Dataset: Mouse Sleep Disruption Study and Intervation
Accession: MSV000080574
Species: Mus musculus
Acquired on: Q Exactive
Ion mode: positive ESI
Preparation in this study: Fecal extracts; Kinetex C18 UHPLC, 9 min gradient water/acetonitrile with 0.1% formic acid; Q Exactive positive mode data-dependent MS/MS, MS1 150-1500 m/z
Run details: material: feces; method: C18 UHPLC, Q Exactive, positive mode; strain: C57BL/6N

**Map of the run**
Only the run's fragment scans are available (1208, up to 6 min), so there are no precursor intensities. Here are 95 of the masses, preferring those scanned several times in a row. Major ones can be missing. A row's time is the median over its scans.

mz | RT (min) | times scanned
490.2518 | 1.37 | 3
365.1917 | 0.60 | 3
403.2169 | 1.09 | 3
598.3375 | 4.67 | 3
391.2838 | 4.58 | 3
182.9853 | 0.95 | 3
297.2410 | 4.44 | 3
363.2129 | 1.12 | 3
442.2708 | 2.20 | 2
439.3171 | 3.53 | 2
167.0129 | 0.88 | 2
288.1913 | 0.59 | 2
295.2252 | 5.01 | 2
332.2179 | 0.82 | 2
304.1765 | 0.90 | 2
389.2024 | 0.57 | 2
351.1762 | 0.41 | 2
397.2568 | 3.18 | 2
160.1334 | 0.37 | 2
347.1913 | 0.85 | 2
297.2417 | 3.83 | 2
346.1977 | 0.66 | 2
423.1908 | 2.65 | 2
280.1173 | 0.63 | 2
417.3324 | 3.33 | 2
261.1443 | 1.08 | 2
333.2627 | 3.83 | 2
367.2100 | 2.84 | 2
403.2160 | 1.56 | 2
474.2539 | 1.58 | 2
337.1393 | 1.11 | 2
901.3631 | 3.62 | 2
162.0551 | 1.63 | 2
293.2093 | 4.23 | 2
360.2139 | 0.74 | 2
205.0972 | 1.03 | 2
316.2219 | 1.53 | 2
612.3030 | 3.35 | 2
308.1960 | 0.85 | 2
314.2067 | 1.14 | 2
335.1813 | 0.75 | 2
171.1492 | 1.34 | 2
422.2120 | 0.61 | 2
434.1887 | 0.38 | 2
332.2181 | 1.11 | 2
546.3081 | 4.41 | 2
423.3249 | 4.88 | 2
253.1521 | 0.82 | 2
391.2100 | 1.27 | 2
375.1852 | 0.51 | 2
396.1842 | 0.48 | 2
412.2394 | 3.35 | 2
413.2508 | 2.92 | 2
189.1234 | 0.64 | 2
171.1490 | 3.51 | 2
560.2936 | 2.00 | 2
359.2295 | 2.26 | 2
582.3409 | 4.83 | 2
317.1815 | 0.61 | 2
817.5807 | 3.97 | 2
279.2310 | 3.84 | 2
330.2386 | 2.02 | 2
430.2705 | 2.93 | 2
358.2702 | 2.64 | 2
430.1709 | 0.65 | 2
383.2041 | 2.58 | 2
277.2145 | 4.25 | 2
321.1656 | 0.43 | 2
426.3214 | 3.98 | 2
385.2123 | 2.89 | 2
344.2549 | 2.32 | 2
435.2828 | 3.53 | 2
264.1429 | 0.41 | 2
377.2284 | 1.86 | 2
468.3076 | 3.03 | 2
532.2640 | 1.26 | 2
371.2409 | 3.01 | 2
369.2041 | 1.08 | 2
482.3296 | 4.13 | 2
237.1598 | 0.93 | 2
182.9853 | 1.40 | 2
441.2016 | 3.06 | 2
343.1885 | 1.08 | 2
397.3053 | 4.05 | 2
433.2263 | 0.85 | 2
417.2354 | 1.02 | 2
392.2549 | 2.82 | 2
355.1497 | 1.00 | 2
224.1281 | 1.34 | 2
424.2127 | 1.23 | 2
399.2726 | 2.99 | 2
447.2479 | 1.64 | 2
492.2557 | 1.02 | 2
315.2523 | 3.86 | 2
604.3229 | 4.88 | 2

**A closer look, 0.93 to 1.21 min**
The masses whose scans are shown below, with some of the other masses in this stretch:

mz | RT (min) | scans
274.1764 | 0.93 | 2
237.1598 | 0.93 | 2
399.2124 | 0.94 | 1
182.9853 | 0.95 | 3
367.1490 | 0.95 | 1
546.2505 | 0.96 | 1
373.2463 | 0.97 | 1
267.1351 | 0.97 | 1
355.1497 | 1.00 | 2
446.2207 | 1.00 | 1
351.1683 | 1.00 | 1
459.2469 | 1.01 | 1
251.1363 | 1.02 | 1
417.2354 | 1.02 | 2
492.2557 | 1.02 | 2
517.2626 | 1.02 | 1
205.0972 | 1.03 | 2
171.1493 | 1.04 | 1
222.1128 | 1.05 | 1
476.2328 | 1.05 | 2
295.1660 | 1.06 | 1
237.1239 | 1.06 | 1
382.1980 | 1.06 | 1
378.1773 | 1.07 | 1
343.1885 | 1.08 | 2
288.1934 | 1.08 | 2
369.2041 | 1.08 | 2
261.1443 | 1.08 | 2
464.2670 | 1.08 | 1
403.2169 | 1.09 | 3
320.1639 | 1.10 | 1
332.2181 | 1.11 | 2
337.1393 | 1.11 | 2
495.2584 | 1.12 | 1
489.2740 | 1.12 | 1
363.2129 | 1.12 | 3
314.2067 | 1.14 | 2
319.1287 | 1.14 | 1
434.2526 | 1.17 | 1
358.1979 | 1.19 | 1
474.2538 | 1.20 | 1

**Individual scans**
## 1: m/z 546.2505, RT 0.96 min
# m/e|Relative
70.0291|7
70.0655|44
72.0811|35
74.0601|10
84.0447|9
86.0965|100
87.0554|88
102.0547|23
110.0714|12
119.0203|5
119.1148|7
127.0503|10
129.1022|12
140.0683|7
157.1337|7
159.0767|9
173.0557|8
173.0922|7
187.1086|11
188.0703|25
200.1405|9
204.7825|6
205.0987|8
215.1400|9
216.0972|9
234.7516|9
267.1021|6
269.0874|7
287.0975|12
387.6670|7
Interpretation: Small ions: 102.0547 C4H8NO2+, 87.0554 C3H7N2O+, 86.0965 C5H12N+, 84.0447 C4H6NO+, 74.0601 C3H8NO+, 72.0811 C4H10N+, 70.0655 C4H8N+, 70.0291 C3H4NO+. No confident formula. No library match.

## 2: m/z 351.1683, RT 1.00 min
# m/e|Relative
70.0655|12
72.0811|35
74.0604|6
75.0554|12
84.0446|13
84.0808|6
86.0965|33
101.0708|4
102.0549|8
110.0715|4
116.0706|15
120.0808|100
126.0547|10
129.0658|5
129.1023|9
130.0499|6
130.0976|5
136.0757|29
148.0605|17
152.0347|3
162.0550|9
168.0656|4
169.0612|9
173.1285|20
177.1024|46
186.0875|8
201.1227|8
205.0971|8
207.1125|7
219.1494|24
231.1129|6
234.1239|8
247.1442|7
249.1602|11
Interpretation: [M+H]+ of C16H22N4O5; a weak lead is Gly-Gln-Phe, NCC(=O)NC(CCC(N)=O)C(=O)NC(Cc1ccccc1)C(=O)O or something close to it. Confidence 0.52. Likely class: Carboxylic acids and derivatives.
Candidates for C16H22N4O5 [M+H]+, with the chance of each: Gly-Gln-Phe, NCC(=O)NC(CCC(N)=O)C(=O)NC(Cc1ccccc1)C(=O)O, p=41% | Gly-Phe-Gln, NCC(=O)NC(Cc1ccccc1)C(=O)NC(CCC(N)=O)C(=O)O, p=4% | something else, p=55%
Peak assignments: 249.1602 = C14H21N2O2+ (C2H2N2O3 lost) | 247.1442 = C14H19N2O2+ (C2H4N2O3 lost) | 234.1239 = C12H16N3O2+ (C4H7NO3 lost) | 231.1129 = C13H15N2O2+ (C3H8N2O3 lost) | 219.1494 = C13H19N2O+ (C3H4N2O4 lost) | 207.1125 = C11H15N2O2+ (C5H8N2O3 lost) | 205.0971 = C11H13N2O2+ (C5H10N2O3 lost) | 201.1227 = C9H17N2O3+ (C7H6N2O2 lost) | 186.0875 = C7H12N3O3+ (C9H11NO2 lost) | 177.1024 = C10H13N2O+ (C6H10N2O4 lost) | 173.1285 = C8H17N2O2+ (C8H6N2O3 lost) | 169.0612 = C7H9N2O3+ (C9H14N2O2 lost) | 168.0656 = C8H10NO3+ (C8H13N3O2 lost) | 162.0550 = C9H8NO2+ (C7H15N3O3 lost) | 148.0605 = C5H10NO4+ | 136.0757 = C8H10NO+ | 130.0976 = C5H12N3O+ | 130.0499 = C5H8NO3+ | 129.0658 = C5H9N2O2+ | 126.0547 = C6H8NO2+ | 116.0706 = C5H10NO2+ | 110.0715 = C5H8N3+ | 102.0549 = C4H8NO2+ | 101.0708 = C4H9N2O+ | 86.0965 = C5H12N+ | 84.0808 = C5H10N+ | 84.0446 = C4H6NO+ | 75.0554 = C2H7N2O+ | 74.0604 = C3H8NO+ | 72.0811 = C4H10N+ | 70.0655 = C4H8N+

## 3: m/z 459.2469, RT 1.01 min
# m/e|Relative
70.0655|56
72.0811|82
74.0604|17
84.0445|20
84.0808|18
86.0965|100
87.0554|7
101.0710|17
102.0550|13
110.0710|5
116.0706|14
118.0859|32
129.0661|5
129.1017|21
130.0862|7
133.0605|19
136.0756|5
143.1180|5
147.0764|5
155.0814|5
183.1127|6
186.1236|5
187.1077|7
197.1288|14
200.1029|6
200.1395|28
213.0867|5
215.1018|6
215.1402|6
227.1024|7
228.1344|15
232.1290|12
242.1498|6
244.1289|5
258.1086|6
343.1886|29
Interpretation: Small ions: 118.0859 C5H12NO2+, 116.0706 C5H10NO2+, 102.0550 C4H8NO2+, 101.0710 C4H9N2O+, 87.0554 C3H7N2O+, 86.0965 C5H12N+, 84.0808 C5H10N+, 84.0445 C4H6NO+, 74.0604 C3H8NO+, 72.0811 C4H10N+, 70.0655 C4H8N+. Formula candidates: C25H35N2O6+, score 0.11. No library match.

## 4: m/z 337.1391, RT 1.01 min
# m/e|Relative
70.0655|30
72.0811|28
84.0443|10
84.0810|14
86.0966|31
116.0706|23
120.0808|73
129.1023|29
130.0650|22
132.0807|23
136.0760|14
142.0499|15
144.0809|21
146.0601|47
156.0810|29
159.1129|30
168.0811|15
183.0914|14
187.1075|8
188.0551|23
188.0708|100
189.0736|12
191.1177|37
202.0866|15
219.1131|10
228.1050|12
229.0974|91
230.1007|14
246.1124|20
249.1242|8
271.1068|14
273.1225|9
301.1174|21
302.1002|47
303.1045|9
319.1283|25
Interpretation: Ion C16H21N2O6+, likely [M+H]+ of C16H20N2O6; structure open. Confidence 0.72. Likely class: Carboxylic acids and derivatives. A better scan would help confirm this.
Peak assignments: 319.1283 = C16H19N2O5+ (H2O lost) | 302.1002 = C16H16NO5+ (H2O + NH3 lost) | 301.1174 = C16H17N2O4+ (2 H2O lost) | 273.1225 = C15H17N2O3+ (CH2O2 + H2O lost) | 271.1068 = C15H15N2O3+ | 249.1242 = C13H17N2O3+ (C3H4O3 lost) | 246.1124 = C14H16NO3+ (C2H5NO3 lost) | 229.0974 = C13H13N2O2+ (C3H8O4 lost) | 219.1131 = C12H15N2O2+ (C4H6O4 lost) | 202.0866 = C12H12NO2+ (C4H9NO4 lost) | 191.1177 = C11H15N2O+ (C5H6O5 lost) | 188.0708 = C11H10NO2+ (C5H11NO4 lost) | 188.0551 = C7H10NO5+ (C9H11NO lost) | 187.1075 = C8H15N2O3+ (C8H6O3 lost) | 183.0914 = C12H11N2+ (C4H10O6 lost) | 168.0811 = C12H10N+ (C4H11NO6 lost) | 159.1129 = C7H15N2O2+ (C9H6O4 lost) | 156.0810 = C11H10N+ (C5H11NO6 lost) | 146.0601 = C9H8NO+ (C7H13NO5 lost) | 144.0809 = C10H10N+ (C6H11NO6 lost) | 142.0499 = C6H8NO3+ (C10H13NO3 lost) | 136.0760 = C8H10NO+ | 132.0807 = C9H10N+ | 130.0650 = C9H8N+ | 116.0706 = C5H10NO2+ | 86.0966 = C5H12N+ | 84.0810 = C5H10N+ | 84.0443 = C4H6NO+ | 72.0811 = C4H10N+ | 70.0655 = C4H8N+

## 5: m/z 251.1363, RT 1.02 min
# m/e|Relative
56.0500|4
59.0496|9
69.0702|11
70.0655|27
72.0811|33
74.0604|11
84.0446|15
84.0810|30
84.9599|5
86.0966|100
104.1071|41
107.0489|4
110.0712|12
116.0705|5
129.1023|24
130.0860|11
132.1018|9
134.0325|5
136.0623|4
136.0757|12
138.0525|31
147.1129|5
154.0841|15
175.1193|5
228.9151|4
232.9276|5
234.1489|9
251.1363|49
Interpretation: Ion C11H20N2NaO3+, likely [M+Na]+ of C11H20N2O3; structure open. Confidence 0.84. Likely class: Carboxylic acids and derivatives. A better scan would help confirm this.
Peak assignments: 251.1363 = C11H20N2NaO3+ precursor | 175.1193 = C9H16N2Na+ (C2H4O3 lost) | 154.0841 = C6H13NNaO2+ (C5H7NO lost) | 147.1129 = C6H15N2O2+ (C5H5NaO lost) | 138.0525 = C5H9NNaO2+ (C6H11NO lost) | 136.0757 = C8H10NO+ | 132.1018 = C6H14NO2+ (C5H6NNaO lost) | 130.0860 = C6H12NO2+ (C5H8NNaO lost) | 116.0705 = C5H10NO2+ (C6H10NNaO lost) | 107.0489 = C7H7O+ | 104.1071 = C5H14NO+ (C6H6NNaO2 lost) | 86.0966 = C5H12N+ (C6H8NNaO3 lost) | 84.0810 = C5H10N+ (C6H10NNaO3 lost) | 84.0446 = C4H6NO+ (C7H14NNaO2 lost) | 74.0604 = C3H8NO+ (C8H12NNaO2 lost) | 72.0811 = C4H10N+ (C7H10NNaO3 lost) | 70.0655 = C4H8N+ (C7H12NNaO3 lost) | 69.0702 = C5H9+ (C6H11N2NaO3 lost) | 59.0496 = C3H7O+ (C8H13N2NaO2 lost) | 56.0500 = C3H6N+ (C8H14NNaO3 lost)

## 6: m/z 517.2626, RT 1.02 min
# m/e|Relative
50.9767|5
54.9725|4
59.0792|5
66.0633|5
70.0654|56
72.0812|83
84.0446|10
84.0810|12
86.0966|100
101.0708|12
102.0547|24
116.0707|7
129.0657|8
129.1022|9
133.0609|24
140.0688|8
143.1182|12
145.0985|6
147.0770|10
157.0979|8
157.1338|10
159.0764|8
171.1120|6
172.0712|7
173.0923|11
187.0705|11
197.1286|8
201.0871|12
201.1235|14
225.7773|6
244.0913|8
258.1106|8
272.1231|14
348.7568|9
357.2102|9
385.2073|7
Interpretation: Small ions: 116.0707 C5H10NO2+, 102.0547 C4H8NO2+, 101.0708 C4H9N2O+, 86.0966 C5H12N+, 84.0810 C5H10N+, 84.0446 C4H6NO+, 72.0812 C4H10N+, 70.0654 C4H8N+. No confident formula. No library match.

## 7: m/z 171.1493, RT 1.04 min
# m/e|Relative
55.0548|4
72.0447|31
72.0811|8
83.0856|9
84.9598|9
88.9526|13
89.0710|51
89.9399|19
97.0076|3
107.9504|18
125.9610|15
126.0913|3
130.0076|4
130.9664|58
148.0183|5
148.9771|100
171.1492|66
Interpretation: Tentative composition C9H19N2O+. Much of the strong signal is not assigned to this ion.

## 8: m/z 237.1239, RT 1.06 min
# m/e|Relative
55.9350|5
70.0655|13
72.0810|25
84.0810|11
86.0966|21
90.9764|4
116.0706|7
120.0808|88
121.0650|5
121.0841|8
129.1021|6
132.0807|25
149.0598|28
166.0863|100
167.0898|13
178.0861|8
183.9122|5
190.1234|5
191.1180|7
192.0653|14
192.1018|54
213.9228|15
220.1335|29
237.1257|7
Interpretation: Ion C12H17N2O3+, likely [M+H]+ of C12H16N2O3; structure open. A better scan would help confirm this. Confidence 0.78.
Peak assignments: 237.1257 = C12H17N2O3+ precursor | 192.1018 = C11H14NO2+ (CH3NO lost) | 192.0653 = C10H10NO3+ (C2H7N lost) | 191.1180 = C11H15N2O+ (CH2O2 lost) | 178.0861 = C10H12NO2+ (C2H5NO lost) | 166.0863 = C9H12NO2+ (C3H5NO lost) | 149.0598 = C9H9O2+ (C3H8N2O lost) | 132.0807 = C9H10N+ (C3H7NO3 lost) | 121.0650 = C8H9O+ (C4H8N2O2 lost) | 116.0706 = C5H10NO2+ (C7H7NO lost) | 86.0966 = C5H12N+ (C7H5NO3 lost) | 84.0810 = C5H10N+ (C7H7NO3 lost) | 72.0810 = C4H10N+ (C8H7NO3 lost) | 70.0655 = C4H8N+ (C8H9NO3 lost)

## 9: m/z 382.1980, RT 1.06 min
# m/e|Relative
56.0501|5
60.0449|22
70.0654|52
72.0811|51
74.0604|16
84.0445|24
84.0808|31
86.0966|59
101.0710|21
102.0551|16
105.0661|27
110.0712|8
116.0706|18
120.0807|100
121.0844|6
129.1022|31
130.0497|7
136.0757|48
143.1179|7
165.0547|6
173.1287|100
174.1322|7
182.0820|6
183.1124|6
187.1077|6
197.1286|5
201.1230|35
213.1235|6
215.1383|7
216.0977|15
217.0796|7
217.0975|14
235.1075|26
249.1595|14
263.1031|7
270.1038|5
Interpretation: Tentative composition C18H28N3O6+. A better scan would help confirm this. Confidence 0.69.
Candidates for C18H27N3O6 [M+H]+, with the chance of each: Thr-Val-Tyr, CC(C)C(NC(=O)C(N)C(C)O)C(=O)NC(Cc1ccc(O)cc1)C(=O)O, p=13% | Val-Thr-Tyr, CC(C)C(N)C(=O)NC(C(=O)NC(Cc1ccc(O)cc1)C(=O)O)C(C)O, p=3% | Ser-Ile-Tyr, CCC(C)C(NC(=O)C(N)CO)C(=O)NC(Cc1ccc(O)cc1)C(=O)O, p=3% | something else, p=81%
Peak assignments: 263.1031 = C13H15N2O4+ (C5H13NO2 lost) | 249.1595 = C14H21N2O2+ (C4H7NO4 lost) | 235.1075 = C12H15N2O3+ (C6H13NO3 lost) | 217.0975 = C12H13N2O2+ (C6H15NO4 lost) | 216.0977 = C8H14N3O4+ (C10H14O2 lost) | 215.1383 = C10H19N2O3+ (C8H9NO3 lost) | 213.1235 = C10H17N2O3+ (C8H11NO3 lost) | 201.1230 = C9H17N2O3+ (C9H11NO3 lost) | 197.1286 = C10H17N2O2+ (C8H11NO4 lost) | 187.1077 = C8H15N2O3+ (C10H13NO3 lost) | 183.1124 = C9H15N2O2+ (C9H13NO4 lost) | 182.0820 = C9H12NO3+ | 173.1287 = C8H17N2O2+ | 165.0547 = C9H9O3+ | 143.1179 = C7H15N2O+ | 136.0757 = C8H10NO+ | 130.0497 = C5H8NO3+ | 116.0706 = C5H10NO2+ | 110.0712 = C5H8N3+ | 105.0661 = C3H9N2O2+ | 102.0551 = C4H8NO2+ | 101.0710 = C4H9N2O+ | 86.0966 = C5H12N+ | 84.0808 = C5H10N+ | 84.0445 = C4H6NO+ | 74.0604 = C3H8NO+ | 72.0811 = C4H10N+ | 70.0654 = C4H8N+ | 60.0449 = C2H6NO+ | 56.0501 = C3H6N+

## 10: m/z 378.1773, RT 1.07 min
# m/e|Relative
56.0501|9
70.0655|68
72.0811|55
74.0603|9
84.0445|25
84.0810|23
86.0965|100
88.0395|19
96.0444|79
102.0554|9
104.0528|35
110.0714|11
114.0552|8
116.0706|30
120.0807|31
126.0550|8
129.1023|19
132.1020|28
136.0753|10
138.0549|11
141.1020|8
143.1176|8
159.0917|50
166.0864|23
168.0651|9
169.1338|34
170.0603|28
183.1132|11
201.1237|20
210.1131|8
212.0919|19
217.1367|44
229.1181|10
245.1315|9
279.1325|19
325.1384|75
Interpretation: Small ions: 116.0706 C5H10NO2+, 114.0552 C5H8NO2+, 102.0554 C4H8NO2+, 88.0395 C3H6NO2+, 86.0965 C5H12N+, 84.0810 C5H10N+, 84.0445 C4H6NO+, 74.0603 C3H8NO+, 72.0811 C4H10N+, 70.0655 C4H8N+, 56.0501 C3H6N+. No confident formula. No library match.

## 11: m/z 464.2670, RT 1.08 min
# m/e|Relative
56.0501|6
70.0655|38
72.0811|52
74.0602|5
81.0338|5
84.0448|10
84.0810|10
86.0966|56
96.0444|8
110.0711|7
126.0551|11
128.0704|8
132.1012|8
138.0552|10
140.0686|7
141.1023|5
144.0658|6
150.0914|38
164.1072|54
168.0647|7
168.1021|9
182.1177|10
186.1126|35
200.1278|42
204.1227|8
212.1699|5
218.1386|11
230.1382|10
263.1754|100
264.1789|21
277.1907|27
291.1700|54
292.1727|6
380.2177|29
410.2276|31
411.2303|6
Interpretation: Small ions: 144.0658 C6H10NO3+, 86.0966 C5H12N+, 84.0810 C5H10N+, 84.0448 C4H6NO+, 74.0602 C3H8NO+, 72.0811 C4H10N+, 70.0655 C4H8N+, 56.0501 C3H6N+. No confident formula. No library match.

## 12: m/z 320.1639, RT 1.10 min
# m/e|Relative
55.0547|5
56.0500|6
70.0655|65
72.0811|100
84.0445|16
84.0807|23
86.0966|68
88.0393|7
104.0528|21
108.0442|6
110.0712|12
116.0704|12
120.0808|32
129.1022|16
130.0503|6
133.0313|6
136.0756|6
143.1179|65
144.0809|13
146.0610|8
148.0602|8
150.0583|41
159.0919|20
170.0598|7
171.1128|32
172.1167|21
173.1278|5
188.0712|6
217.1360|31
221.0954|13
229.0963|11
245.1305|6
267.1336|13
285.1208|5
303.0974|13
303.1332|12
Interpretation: Ion C13H26N3O4S+, likely [M+H]+ of C13H25N3O4S; structure open. Confidence 0.96.
Candidates for C13H25N3O4S [M+H]+, with the chance of each: Val-Ala-Met, CSCCC(NC(=O)C(C)NC(=O)C(N)C(C)C)C(=O)O, p=28% | something else, p=72%
Peak assignments: 245.1305 = C11H21N2O2S+ (C2H5NO2 lost) | 221.0954 = C8H17N2O3S+ (C5H9NO lost) | 217.1360 = C10H21N2OS+ (C3H5NO3 lost) | 173.1278 = C8H17N2O2+ (C5H9NO2S lost) | 172.1167 = C9H18NS+ (C4H8N2O4 lost) | 171.1128 = C8H15N2O2+ (C5H11NO2S lost) | 159.0919 = C10H11N2+ | 150.0583 = C5H12NO2S+ (C8H14N2O2 lost) | 148.0602 = C5H10NO4+ (C8H16N2S lost) | 146.0610 = C9H8NO+ | 144.0809 = C10H10N+ | 143.1179 = C7H15N2O+ (C6H11NO3S lost) | 136.0756 = C8H10NO+ | 133.0313 = C5H9O2S+ (C8H17N3O2 lost) | 130.0503 = C5H8NO3+ (C8H18N2OS lost) | 116.0704 = C5H10NO2+ | 110.0712 = C5H8N3+ | 108.0442 = C6H6NO+ | 104.0528 = C4H10NS+ | 88.0393 = C3H6NO2+ | 86.0966 = C5H12N+ | 84.0807 = C5H10N+ | 84.0445 = C4H6NO+ | 72.0811 = C4H10N+ | 70.0655 = C4H8N+ | 56.0500 = C3H6N+ | 55.0547 = C4H7+

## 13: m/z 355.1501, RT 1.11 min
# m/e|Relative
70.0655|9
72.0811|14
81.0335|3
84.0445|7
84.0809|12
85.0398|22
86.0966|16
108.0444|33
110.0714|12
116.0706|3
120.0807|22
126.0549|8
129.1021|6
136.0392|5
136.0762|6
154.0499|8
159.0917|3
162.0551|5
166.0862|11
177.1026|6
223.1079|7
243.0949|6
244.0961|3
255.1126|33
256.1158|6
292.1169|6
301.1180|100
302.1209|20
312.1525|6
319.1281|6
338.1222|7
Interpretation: Ion C16H23N2O7+, likely [M+H]+ of C16H22N2O7; structure open. A better scan would help confirm this. Confidence 0.72.
Peak assignments: 338.1222 = C16H20NO7+ (NH3 lost) | 319.1281 = C16H19N2O5+ (2 H2O lost) | 301.1180 = C16H17N2O4+ (3 H2O lost) | 292.1169 = C15H18NO5+ (CH5NO2 lost) | 255.1126 = C15H15N2O2+ | 223.1079 = C11H15N2O3+ (C5H8O4 lost) | 177.1026 = C10H13N2O+ (C6H10O6 lost) | 166.0862 = C9H12NO2+ (C7H11NO5 lost) | 162.0551 = C9H8NO2+ (C7H15NO5 lost) | 154.0499 = C7H8NO3+ | 136.0762 = C8H10NO+ | 136.0392 = C7H6NO2+ | 126.0549 = C6H8NO2+ | 108.0444 = C6H6NO+ | 86.0966 = C5H12N+ | 85.0398 = C3H5N2O+ | 84.0809 = C5H10N+ | 84.0445 = C4H6NO+ | 72.0811 = C4H10N+ | 70.0655 = C4H8N+

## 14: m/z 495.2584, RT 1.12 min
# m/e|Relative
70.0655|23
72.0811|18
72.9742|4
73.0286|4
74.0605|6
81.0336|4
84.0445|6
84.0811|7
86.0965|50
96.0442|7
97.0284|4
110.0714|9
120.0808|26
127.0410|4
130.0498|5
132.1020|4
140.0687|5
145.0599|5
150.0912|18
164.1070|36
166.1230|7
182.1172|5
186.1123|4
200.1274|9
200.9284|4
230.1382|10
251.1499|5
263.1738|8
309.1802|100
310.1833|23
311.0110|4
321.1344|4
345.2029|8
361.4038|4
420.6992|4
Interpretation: Small ions: 145.0599 C5H9N2O3+, 130.0498 C5H8NO3+, 86.0965 C5H12N+, 84.0811 C5H10N+, 84.0445 C4H6NO+, 74.0605 C3H8NO+, 72.0811 C4H10N+, 70.0655 C4H8N+. No confident formula. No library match.

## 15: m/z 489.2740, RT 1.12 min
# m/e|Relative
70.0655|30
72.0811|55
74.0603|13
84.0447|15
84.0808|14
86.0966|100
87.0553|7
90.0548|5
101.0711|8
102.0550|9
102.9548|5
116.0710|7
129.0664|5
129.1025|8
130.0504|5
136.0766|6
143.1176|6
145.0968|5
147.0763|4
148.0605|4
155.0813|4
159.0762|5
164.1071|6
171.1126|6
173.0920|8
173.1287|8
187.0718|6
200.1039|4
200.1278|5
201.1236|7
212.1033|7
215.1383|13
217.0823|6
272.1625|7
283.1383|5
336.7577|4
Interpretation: Small ions: 136.0766 C8H10NO+, 130.0504 C5H8NO3+, 116.0710 C5H10NO2+, 102.0550 C4H8NO2+, 101.0711 C4H9N2O+, 87.0553 C3H7N2O+, 86.0966 C5H12N+, 84.0808 C5H10N+, 84.0447 C4H6NO+, 74.0603 C3H8NO+, 72.0811 C4H10N+, 70.0655 C4H8N+. Formula candidates: C30H37N2O4+, score 0.11. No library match.

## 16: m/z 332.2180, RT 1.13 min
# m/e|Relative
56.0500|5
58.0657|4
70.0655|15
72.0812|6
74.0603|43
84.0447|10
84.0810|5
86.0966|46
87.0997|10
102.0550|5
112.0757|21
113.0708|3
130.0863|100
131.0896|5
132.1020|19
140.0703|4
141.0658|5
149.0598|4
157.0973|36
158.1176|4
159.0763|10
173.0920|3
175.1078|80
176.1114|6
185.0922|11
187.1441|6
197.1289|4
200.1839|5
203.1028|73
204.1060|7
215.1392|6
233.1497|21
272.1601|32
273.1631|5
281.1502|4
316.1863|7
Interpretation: Tentative composition C15H30N3O5+. Confidence 0.51.
Peak assignments: 316.1863 = C14H26N3O5+ (CH4 lost) | 272.1601 = C12H22N3O4+ (C3H8O lost) | 233.1497 = C10H21N2O4+ (C5H9NO lost) | 215.1392 = C10H19N2O3+ (C5H11NO2 lost) | 203.1028 = C8H15N2O4+ (C7H15NO lost) | 197.1289 = C10H17N2O2+ (C5H13NO3 lost) | 187.1441 = C9H19N2O2+ (C6H11NO3 lost) | 185.0922 = C8H13N2O3+ (C7H17NO2 lost) | 175.1078 = C7H15N2O3+ (C8H15NO2 lost) | 159.0763 = C6H11N2O3+ (C9H19NO2 lost) | 157.0973 = C7H13N2O2+ (C8H17NO3 lost) | 141.0658 = C6H9N2O2+ (C9H21NO3 lost) | 132.1020 = C6H14NO2+ | 130.0863 = C6H12NO2+ | 112.0757 = C6H10NO+ | 102.0550 = C4H8NO2+ | 86.0966 = C5H12N+ | 84.0810 = C5H10N+ | 84.0447 = C4H6NO+ | 74.0603 = C3H8NO+ | 72.0812 = C4H10N+ | 70.0655 = C4H8N+ | 58.0657 = C3H8N+ | 56.0500 = C3H6N+

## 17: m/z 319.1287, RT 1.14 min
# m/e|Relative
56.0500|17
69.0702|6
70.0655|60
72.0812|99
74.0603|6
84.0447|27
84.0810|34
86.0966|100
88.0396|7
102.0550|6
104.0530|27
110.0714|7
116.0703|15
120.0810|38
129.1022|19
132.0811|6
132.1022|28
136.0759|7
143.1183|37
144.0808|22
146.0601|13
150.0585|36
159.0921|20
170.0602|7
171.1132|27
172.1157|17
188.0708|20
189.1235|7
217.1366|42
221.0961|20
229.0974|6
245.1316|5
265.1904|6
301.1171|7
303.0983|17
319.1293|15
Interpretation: Comes out with scan 4, and the two masses fit one molecule, C16H20N2O6, as [M+H]+ there and [M+H-H2O]+ here. That would make the ion C16H19N2O5+.
Peak assignments: 319.1293 = C16H19N2O5+ precursor | 303.0983 = C15H15N2O5+ (CH4 lost) | 301.1171 = C16H17N2O4+ (H2O lost) | 229.0974 = C13H13N2O2+ (C3H6O3 lost) | 188.0708 = C11H10NO2+ (C5H9NO3 lost) | 171.1132 = C8H15N2O2+ (C8H4O3 lost) | 170.0602 = C11H8NO+ (C5H11NO4 lost) | 159.0921 = C10H11N2+ (C6H8O5 lost) | 146.0601 = C9H8NO+ (C7H11NO4 lost) | 144.0808 = C10H10N+ (C6H9NO5 lost) | 136.0759 = C8H10NO+ (C8H9NO4 lost) | 132.1022 = C6H14NO2+ (C10H5NO3 lost) | 132.0811 = C9H10N+ (C7H9NO5 lost) | 116.0703 = C5H10NO2+ | 102.0550 = C4H8NO2+ | 88.0396 = C3H6NO2+ | 86.0966 = C5H12N+ | 84.0810 = C5H10N+ | 84.0447 = C4H6NO+ | 74.0603 = C3H8NO+ | 72.0812 = C4H10N+ | 70.0655 = C4H8N+ | 69.0702 = C5H9+ | 56.0500 = C3H6N+

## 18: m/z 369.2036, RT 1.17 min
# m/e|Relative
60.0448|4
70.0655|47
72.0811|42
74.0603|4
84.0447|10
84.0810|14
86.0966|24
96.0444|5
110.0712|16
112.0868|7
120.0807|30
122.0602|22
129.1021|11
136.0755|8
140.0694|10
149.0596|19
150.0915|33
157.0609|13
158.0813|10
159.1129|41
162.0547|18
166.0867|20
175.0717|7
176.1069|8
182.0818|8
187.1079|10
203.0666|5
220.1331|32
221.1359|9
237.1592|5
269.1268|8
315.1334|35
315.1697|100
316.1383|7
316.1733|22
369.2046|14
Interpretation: Small ions: 86.0966 C5H12N+, 84.0810 C5H10N+, 84.0447 C4H6NO+, 72.0811 C4H10N+, 70.0655 C4H8N+. No confident formula. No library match.

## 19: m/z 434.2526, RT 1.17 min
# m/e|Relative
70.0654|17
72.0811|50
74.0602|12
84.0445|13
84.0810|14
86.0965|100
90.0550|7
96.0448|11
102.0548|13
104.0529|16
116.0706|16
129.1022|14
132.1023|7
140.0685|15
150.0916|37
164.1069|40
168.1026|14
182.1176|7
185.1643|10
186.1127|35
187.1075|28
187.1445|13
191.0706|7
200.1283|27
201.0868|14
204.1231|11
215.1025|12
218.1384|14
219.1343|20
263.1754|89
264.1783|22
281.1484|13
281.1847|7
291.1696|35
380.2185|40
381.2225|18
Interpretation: Small ions: 116.0706 C5H10NO2+, 102.0548 C4H8NO2+, 90.0550 C3H8NO2+, 86.0965 C5H12N+, 84.0810 C5H10N+, 84.0445 C4H6NO+, 74.0602 C3H8NO+, 72.0811 C4H10N+, 70.0654 C4H8N+. No confident formula. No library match.

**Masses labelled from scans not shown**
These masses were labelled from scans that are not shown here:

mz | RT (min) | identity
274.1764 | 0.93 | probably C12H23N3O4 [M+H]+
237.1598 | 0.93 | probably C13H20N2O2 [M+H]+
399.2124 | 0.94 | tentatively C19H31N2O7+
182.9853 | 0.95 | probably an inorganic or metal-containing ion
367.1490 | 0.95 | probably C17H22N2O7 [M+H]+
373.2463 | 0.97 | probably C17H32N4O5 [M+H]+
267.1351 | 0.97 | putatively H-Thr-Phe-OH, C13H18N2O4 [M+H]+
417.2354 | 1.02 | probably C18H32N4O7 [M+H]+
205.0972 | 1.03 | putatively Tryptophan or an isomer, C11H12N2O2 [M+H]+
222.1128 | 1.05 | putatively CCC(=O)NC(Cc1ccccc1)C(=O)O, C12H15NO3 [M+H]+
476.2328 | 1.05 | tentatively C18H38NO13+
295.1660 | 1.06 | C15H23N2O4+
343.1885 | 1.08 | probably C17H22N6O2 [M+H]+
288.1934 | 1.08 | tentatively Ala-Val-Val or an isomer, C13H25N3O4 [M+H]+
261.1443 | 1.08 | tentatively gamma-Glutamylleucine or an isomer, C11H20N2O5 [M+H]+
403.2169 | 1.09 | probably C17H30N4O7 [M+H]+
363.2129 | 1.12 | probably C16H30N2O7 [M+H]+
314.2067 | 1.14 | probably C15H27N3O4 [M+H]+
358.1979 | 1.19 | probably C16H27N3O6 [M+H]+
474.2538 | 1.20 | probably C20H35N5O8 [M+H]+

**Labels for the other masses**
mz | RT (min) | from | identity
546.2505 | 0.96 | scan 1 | not assigned
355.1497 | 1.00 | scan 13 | probably C16H22N2O7 [M+H]+
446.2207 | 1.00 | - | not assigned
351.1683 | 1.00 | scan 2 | tentatively Gly-Gln-Phe or an isomer, C16H22N4O5 [M+H]+
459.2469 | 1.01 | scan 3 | not assigned
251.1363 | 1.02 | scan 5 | probably C11H20N2O3 [M+Na]+
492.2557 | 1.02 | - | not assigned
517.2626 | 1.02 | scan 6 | not assigned
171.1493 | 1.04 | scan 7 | tentatively C9H19N2O+ (the spectrum may be mixed)
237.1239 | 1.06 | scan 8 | probably C12H16N2O3 [M+H]+
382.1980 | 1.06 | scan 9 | tentatively C18H28N3O6+
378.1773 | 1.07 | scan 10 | not assigned
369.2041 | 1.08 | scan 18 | not assigned
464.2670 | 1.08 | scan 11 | not assigned
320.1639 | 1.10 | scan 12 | probably C13H25N3O4S [M+H]+
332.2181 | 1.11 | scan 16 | tentatively C15H30N3O5+
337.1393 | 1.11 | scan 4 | probably C16H20N2O6 [M+H]+
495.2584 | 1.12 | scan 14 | not assigned
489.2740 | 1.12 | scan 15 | not assigned
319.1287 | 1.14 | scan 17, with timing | probably [M+H-H2O]+ of the molecule that gives 337.1393 (C16H20N2O6)
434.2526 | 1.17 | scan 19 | not assigned

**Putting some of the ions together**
- At 1.11 min, 2 masses probably come from one molecule, C16H20N2O6: 337.1393 [M+H]+ and 319.1287 [M+H-H2O]+.